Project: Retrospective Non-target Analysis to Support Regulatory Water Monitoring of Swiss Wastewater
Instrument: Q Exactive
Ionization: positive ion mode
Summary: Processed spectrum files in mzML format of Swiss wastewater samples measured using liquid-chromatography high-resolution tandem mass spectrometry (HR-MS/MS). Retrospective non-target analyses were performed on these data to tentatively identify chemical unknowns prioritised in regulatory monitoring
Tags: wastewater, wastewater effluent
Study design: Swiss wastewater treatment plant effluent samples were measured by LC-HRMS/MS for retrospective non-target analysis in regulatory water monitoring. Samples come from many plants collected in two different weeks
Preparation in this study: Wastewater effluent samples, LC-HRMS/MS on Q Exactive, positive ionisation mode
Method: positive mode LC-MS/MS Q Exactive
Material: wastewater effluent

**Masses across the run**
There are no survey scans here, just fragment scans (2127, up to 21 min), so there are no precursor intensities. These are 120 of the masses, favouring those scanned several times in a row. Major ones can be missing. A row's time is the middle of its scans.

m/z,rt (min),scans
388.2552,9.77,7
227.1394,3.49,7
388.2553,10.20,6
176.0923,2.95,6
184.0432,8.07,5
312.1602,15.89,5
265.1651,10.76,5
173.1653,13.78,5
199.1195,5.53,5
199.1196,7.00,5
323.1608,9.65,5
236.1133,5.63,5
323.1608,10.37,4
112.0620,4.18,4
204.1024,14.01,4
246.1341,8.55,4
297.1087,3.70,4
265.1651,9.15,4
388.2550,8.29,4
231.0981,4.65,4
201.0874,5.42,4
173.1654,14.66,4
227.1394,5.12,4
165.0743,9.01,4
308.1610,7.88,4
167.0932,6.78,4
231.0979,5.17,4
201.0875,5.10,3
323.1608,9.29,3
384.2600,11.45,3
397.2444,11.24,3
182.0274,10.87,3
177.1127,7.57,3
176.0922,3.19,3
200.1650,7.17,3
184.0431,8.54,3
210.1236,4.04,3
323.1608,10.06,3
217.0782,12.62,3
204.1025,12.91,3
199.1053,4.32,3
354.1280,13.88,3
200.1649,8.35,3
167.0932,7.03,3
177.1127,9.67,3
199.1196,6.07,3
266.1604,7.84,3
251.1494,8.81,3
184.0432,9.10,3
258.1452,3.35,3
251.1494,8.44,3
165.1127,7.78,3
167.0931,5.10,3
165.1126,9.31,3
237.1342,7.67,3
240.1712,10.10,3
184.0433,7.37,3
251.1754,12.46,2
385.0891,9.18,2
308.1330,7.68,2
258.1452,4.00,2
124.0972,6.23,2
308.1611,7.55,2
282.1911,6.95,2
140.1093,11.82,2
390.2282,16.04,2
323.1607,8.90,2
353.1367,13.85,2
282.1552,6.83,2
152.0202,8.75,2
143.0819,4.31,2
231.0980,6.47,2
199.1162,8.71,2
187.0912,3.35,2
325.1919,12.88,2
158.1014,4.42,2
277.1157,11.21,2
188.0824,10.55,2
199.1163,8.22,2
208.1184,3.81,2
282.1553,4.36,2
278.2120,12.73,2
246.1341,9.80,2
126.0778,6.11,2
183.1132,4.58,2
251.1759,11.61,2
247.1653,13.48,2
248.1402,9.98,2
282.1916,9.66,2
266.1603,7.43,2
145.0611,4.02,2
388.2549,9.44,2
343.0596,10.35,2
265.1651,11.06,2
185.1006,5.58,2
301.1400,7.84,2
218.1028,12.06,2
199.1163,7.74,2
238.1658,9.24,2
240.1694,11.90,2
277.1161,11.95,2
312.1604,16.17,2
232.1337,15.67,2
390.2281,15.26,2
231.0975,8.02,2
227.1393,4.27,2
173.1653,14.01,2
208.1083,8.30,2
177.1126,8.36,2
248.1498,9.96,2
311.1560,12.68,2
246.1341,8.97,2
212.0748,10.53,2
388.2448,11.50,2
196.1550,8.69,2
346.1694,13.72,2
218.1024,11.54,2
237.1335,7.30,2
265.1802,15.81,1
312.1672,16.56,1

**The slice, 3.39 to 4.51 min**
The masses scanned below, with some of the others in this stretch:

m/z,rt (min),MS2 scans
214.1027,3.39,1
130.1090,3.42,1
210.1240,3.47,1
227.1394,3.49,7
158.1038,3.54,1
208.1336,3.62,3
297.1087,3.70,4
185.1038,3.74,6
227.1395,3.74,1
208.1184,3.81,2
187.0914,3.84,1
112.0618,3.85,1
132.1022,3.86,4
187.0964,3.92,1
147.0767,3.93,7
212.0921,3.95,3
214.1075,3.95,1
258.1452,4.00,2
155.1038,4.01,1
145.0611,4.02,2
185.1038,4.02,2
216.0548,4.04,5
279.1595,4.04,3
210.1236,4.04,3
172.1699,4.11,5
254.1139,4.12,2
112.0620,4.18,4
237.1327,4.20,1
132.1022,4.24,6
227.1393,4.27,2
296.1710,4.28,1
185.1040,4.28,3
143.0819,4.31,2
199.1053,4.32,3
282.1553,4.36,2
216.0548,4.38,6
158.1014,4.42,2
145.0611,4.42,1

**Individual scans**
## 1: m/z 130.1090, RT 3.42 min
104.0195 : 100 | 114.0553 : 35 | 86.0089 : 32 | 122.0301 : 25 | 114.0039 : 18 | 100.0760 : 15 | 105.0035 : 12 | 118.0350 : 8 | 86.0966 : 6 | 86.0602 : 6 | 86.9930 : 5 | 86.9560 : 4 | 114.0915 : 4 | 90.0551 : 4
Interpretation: By mass alone: 100.0760 C5H10NO+, 86.0966 C5H12N+, 86.0602 C4H8NO+.

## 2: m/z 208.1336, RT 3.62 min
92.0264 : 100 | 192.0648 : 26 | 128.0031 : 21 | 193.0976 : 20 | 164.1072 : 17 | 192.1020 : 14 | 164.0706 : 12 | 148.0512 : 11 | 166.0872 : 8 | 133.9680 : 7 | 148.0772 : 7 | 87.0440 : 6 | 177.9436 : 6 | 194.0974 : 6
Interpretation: Best ion formula, uncertain: C12H18NO2+. A better scan would help confirm this. Confidence 0.86.
Peak assignments: 192.1020 = C11H14NO2+ | 166.0872 = C9H12NO2+ | 164.1072 = C10H14NO+ | 164.0706 = C9H10NO2+ | 92.0264 = C6H4O+• | 87.0440 = C4H7O2+

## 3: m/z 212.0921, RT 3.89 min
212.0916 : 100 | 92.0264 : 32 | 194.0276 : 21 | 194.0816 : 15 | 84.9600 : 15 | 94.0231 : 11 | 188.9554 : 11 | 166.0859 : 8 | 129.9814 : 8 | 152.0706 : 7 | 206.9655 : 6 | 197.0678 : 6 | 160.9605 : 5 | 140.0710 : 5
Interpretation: Best ion formula, uncertain: C10H14NO4+.

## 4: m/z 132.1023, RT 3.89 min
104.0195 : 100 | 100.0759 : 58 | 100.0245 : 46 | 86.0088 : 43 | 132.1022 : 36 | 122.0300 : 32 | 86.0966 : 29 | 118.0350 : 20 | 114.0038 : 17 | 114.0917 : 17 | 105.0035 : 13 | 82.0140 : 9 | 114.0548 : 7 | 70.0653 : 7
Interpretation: C6H14NO2+; most likely C6H13NO2 as [M+H]+. No structure assigned. Some main peaks are unassigned, so the spectrum may be mixed.

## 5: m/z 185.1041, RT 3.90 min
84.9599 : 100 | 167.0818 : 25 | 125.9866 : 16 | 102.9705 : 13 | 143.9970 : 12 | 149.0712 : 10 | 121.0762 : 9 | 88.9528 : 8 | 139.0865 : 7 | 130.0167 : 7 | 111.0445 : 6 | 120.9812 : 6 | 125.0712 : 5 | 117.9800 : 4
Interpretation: Best ion formula, uncertain: C7H13N4O2+. A better scan would help confirm this. Some main peaks are unassigned, so the spectrum may be mixed.

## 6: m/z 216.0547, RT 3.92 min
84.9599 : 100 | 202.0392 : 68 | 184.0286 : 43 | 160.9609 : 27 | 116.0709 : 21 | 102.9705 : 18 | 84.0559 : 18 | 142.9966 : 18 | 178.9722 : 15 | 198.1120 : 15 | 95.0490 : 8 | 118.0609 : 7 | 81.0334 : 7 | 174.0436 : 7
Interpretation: Reads as calcium adduct ion (CaC7H14NO4+). Confidence 0.59.

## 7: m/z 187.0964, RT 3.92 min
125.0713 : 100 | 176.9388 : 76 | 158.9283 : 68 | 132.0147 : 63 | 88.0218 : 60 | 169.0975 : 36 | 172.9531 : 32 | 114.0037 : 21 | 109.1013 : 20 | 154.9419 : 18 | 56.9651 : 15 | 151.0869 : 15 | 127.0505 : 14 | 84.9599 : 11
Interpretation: By mass alone: 127.0505 C5H7N2O2+, 125.0713 C6H9N2O+, 109.1013 C8H13+.

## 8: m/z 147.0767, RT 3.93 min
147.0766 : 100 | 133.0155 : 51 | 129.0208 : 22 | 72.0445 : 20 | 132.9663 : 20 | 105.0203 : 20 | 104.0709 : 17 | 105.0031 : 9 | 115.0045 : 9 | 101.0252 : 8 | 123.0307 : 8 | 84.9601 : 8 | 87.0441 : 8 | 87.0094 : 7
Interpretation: Ion formula C5H11N2O3+; adduct and structure open. A better scan would help confirm this.

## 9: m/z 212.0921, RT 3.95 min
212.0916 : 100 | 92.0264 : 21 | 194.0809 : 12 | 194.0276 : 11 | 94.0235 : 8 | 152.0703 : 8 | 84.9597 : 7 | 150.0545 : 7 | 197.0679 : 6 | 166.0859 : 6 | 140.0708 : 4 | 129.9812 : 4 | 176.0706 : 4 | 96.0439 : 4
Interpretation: Best ion formula, uncertain: C10H14NO4+. Confidence 0.64.
Peak assignments: 212.0916 = precursor | 194.0809 = C10H12NO3+ | 176.0706 = C10H10NO2+ | 166.0859 = C9H12NO2+ | 152.0703 = C8H10NO2+ | 150.0545 = C8H8NO2+ | 140.0708 = C7H10NO2+ | 96.0439 = C5H6NO+ | 92.0264 = C6H4O+•

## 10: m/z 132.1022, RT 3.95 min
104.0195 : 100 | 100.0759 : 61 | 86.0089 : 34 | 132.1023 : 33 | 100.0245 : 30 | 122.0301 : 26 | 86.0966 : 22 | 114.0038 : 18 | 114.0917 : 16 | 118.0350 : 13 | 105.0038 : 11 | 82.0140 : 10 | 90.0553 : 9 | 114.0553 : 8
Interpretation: C6H14NO2+; most likely C6H13NO2 as [M+H]+. No structure assigned. Some main peaks are unassigned, so the spectrum may be mixed.

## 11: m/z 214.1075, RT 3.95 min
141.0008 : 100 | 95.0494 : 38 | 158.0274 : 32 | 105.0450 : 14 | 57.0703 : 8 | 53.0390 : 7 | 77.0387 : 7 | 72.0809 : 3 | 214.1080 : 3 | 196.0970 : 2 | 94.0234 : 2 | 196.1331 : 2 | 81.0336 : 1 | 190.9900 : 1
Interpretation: By mass alone: 105.0450 C6H5N2+, 95.0494 C6H7O+, 77.0387 C6H5+, 57.0703 C4H9+, 53.0390 C4H5+.

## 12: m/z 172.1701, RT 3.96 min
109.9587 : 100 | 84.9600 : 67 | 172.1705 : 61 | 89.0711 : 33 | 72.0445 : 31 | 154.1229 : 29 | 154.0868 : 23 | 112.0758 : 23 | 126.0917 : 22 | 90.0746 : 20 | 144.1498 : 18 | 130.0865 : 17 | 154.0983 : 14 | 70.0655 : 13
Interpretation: Best ion formula, uncertain: C10H22NO+. A better scan would help confirm this.

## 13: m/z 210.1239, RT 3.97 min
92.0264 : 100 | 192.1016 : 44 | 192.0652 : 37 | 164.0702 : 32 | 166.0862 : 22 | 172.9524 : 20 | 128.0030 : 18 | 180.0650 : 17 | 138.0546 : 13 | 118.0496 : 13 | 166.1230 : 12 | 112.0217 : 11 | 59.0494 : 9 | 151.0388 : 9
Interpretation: By mass alone: 166.1230 C10H16NO+, 59.0494 C3H7O+.

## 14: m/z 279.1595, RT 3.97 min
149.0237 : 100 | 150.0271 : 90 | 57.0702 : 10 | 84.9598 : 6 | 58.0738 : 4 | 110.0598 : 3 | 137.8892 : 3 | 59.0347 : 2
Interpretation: [M+H]+ of C16H22O4; a weak lead is Dibutyl phthalate, CCCCOC(=O)c1ccccc1C(=O)OCCCC or something close to it. Confidence 0.52. Likely class: Benzene and substituted derivatives.
Peak assignments: 149.0237 = C8H5O3+ | 57.0702 = C4H9+
Candidates for C16H22O4 [M+H]+, with the chance of each: Dibutyl phthalate, CCCCOC(=O)c1ccccc1C(=O)OCCCC (29%) | Diisobutyl phthalate, CC(C)COC(=O)c1ccccc1C(=O)OCC(C)C (8%) | Octyl hydrogen phthalate, CCCCCCCCOC(=O)c1ccccc1C(=O)O (4%) | not listed (59%)

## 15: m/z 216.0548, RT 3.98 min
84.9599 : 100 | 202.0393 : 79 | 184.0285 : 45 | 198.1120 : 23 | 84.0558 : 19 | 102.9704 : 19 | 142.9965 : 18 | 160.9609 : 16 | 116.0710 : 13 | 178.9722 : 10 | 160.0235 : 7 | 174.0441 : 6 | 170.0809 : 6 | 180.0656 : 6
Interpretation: Reads as calcium adduct ion (CaC7H14NO4+). Confidence 0.59.

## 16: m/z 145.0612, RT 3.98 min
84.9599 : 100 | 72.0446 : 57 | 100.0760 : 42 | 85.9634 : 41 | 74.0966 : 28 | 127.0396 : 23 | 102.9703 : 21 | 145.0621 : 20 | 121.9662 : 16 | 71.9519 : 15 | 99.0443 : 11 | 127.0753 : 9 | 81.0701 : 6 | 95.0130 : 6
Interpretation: By mass alone: 99.0443 C5H7O2+, 81.0701 C6H9+, 72.0446 C3H6NO+.

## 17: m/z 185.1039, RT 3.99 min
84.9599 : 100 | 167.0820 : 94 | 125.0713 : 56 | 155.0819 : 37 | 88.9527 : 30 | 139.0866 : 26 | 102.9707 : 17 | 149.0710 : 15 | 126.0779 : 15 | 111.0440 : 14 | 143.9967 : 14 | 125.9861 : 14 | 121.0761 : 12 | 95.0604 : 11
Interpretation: Best ion formula, uncertain: C7H13N4O2+. A better scan would help confirm this.

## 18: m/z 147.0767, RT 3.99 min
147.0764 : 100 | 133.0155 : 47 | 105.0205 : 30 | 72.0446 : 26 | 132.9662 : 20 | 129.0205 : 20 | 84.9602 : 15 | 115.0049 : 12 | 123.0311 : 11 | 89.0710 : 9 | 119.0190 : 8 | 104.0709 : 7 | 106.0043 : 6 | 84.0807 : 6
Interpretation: Ion formula C5H11N2O3+; adduct and structure open. A better scan would help confirm this.

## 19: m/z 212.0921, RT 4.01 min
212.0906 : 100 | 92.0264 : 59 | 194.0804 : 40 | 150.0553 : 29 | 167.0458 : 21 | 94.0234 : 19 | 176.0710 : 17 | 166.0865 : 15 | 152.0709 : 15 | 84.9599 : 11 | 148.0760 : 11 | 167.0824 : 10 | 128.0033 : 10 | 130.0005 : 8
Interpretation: Neutral losses: 2 H2O to 176.0710, CH2O2 to 166.0865, C2H4O2 to 152.0709, CH2O2 + H2O to 148.0760. By mass alone: 167.0824 C8H11N2O2+, 152.0709 C8H10NO2+.

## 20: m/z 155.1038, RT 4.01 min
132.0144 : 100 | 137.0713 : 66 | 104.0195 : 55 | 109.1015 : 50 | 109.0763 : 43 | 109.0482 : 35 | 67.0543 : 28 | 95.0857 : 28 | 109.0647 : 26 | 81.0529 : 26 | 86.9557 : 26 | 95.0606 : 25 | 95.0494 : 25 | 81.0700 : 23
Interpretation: By mass alone: 109.0763 C6H9N2+, 109.0647 C7H9O+, 95.0606 C5H7N2+, 95.0494 C6H7O+, 81.0700 C6H9+.

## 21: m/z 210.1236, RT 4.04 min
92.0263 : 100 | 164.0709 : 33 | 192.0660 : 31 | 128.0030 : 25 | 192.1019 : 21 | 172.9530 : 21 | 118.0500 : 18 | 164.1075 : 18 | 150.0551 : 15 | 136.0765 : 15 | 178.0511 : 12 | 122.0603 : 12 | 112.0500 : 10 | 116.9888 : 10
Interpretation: By mass alone: 164.1075 C10H14NO+, 150.0551 C8H8NO2+, 136.0765 C8H10NO+, 122.0603 C7H8NO+.

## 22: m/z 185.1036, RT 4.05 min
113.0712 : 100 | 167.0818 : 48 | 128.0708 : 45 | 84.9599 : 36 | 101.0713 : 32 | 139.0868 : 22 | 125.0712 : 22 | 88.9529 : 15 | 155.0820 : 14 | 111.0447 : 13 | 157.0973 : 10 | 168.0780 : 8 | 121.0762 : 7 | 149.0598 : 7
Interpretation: Best ion formula, uncertain: C7H13N4O2+. The call may need more than this one scan. Confidence 0.76.
Peak assignments: 168.0780 = C7H10N3O2+ | 128.0708 = C6H10NO2+ | 125.0712 = C6H9N2O+ | 113.0712 = C5H9N2O+ | 101.0713 = C4H9N2O+

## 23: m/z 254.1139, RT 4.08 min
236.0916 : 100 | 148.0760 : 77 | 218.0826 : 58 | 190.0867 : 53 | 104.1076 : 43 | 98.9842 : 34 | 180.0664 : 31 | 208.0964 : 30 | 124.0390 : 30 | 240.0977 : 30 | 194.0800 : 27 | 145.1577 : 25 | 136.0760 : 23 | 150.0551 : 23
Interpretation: By mass alone: 150.0551 C8H8NO2+, 136.0760 C8H10NO+, 104.1076 C5H14NO+.

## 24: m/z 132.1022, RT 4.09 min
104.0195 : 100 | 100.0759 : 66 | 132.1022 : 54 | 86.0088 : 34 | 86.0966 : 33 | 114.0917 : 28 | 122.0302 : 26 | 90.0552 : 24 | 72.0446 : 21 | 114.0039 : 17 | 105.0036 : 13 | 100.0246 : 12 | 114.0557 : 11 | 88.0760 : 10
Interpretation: C6H14NO2+; most likely C6H13NO2 as [M+H]+. No structure assigned.

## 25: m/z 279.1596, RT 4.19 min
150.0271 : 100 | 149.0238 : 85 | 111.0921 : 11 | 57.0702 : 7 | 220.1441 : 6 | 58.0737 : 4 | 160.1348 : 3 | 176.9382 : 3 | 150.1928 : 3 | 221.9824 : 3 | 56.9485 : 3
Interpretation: Ion formula C16H23O4+; adduct and structure open. Some main peaks are unassigned, so the spectrum may be mixed.

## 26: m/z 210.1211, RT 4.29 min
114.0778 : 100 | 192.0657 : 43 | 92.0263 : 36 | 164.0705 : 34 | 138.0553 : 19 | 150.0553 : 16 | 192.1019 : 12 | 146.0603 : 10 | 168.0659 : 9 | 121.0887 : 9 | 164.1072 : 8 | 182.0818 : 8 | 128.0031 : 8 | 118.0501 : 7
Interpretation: No confident match or formula.

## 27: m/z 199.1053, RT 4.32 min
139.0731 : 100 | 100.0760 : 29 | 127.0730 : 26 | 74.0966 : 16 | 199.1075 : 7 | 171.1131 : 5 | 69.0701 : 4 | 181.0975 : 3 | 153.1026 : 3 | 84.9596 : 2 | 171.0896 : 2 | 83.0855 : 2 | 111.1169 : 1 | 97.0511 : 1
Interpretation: By mass alone: 100.0760 C5H10NO+, 74.0966 C4H12N+.

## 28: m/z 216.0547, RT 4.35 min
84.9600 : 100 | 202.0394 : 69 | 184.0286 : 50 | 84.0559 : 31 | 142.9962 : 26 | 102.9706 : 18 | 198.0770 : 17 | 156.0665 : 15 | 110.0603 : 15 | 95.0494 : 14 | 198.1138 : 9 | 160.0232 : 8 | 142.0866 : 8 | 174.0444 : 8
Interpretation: Neutral losses: CH4O to 184.0286. By mass alone: 142.0866 C7H12NO2+, 110.0603 C6H8NO+, 95.0494 C6H7O+, 84.0559 C3H6N3+.

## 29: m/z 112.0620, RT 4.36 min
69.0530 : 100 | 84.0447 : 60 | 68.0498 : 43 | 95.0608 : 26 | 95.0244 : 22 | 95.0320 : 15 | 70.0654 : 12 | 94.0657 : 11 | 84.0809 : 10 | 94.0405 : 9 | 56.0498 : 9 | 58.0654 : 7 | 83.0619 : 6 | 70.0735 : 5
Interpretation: C3H6N5+; most likely C3H5N5 as [M+H]+. No structure assigned.

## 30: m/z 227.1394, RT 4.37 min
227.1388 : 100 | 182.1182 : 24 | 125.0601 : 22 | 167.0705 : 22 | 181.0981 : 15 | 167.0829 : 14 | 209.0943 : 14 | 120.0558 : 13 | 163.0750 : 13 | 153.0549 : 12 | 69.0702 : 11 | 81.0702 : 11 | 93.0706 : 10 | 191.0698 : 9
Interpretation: Neutral losses: CH3NO to 182.1182, C2H6O to 181.0981. By mass alone: 153.0549 C8H9O3+, 125.0601 C7H9O2+, 93.0706 C7H9+, 81.0702 C6H9+, 69.0702 C5H9+. Formula candidates: C11H19N2O3+ 0.28.

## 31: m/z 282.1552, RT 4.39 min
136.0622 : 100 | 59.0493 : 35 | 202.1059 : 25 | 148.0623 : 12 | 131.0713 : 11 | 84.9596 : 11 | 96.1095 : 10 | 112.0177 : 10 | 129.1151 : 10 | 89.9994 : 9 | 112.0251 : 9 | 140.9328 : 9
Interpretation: Ion formula C11H24NO7+; adduct and structure open. A better scan would help confirm this.

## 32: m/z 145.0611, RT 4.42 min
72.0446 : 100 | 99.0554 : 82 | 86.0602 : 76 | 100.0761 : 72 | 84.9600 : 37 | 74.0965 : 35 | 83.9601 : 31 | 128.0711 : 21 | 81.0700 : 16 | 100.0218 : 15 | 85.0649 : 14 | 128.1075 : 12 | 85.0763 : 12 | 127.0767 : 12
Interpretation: Best ion formula, uncertain: C5H9N2O3+.

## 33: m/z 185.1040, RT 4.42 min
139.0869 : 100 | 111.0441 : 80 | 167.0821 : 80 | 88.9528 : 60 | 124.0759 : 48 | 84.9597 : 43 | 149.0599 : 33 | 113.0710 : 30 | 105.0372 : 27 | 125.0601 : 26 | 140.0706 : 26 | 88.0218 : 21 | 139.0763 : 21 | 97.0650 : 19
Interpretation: Best ion formula, uncertain: C7H13N4O2+. The call may need more than this one scan.

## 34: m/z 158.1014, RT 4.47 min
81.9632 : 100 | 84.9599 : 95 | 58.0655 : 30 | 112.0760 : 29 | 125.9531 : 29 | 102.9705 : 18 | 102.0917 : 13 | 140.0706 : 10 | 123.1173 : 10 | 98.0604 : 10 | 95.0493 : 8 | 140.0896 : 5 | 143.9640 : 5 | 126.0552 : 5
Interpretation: By mass alone: 58.0655 C3H8N+.

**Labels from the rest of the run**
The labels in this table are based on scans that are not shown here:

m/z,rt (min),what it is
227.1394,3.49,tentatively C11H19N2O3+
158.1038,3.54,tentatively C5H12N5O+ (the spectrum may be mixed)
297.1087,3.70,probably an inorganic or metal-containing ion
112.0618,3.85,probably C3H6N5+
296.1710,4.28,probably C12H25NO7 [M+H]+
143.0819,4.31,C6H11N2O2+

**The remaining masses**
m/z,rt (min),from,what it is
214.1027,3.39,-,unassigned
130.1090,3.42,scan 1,unassigned
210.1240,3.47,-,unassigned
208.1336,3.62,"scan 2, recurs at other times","tentatively C12H18NO2+ (perhaps background, or a peak's tail)"
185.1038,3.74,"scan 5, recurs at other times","tentatively C7H13N4O2+ (the spectrum may be mixed) (perhaps background, or a peak's tail)"
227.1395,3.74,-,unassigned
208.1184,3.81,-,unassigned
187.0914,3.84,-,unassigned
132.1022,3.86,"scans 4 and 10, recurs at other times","probably C6H13NO2 [M+H]+ (the spectrum may be mixed) (perhaps background, or a peak's tail)"
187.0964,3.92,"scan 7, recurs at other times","unassigned (perhaps background, or a peak's tail)"
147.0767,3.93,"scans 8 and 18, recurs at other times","probably C5H11N2O3+ (perhaps background, or a peak's tail)"
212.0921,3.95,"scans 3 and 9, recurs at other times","tentatively C10H14NO4+ (perhaps background, or a peak's tail)"
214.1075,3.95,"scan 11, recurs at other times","unassigned (perhaps background, or a peak's tail)"
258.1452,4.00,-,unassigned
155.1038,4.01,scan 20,unassigned
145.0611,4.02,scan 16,unassigned
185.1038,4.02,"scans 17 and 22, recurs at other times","tentatively C7H13N4O2+ (perhaps background, or a peak's tail)"
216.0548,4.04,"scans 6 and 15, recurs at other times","probably a calcium adduct ion (perhaps background, or a peak's tail)"
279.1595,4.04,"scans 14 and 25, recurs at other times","tentatively Dibutyl phthalate or an isomer, C16H22O4 [M+H]+, usually a lab contaminant (perhaps background, or a peak's tail)"
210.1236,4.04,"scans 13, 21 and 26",unassigned
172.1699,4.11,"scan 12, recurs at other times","tentatively C10H22NO+ (perhaps background, or a peak's tail)"
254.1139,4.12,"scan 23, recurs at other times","unassigned (perhaps background, or a peak's tail)"
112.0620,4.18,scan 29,probably C3H5N5 [M+H]+
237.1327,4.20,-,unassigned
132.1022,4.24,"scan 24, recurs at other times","probably C6H13NO2 [M+H]+ (perhaps background, or a peak's tail)"
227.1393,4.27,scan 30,unassigned
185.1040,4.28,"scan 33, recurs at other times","tentatively C7H13N4O2+ (perhaps background, or a peak's tail)"
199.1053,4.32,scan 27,unassigned
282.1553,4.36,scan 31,probably C11H24NO7+
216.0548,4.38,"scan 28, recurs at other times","unassigned (perhaps background, or a peak's tail)"
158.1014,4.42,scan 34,unassigned
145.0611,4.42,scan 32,tentatively C5H9N2O3+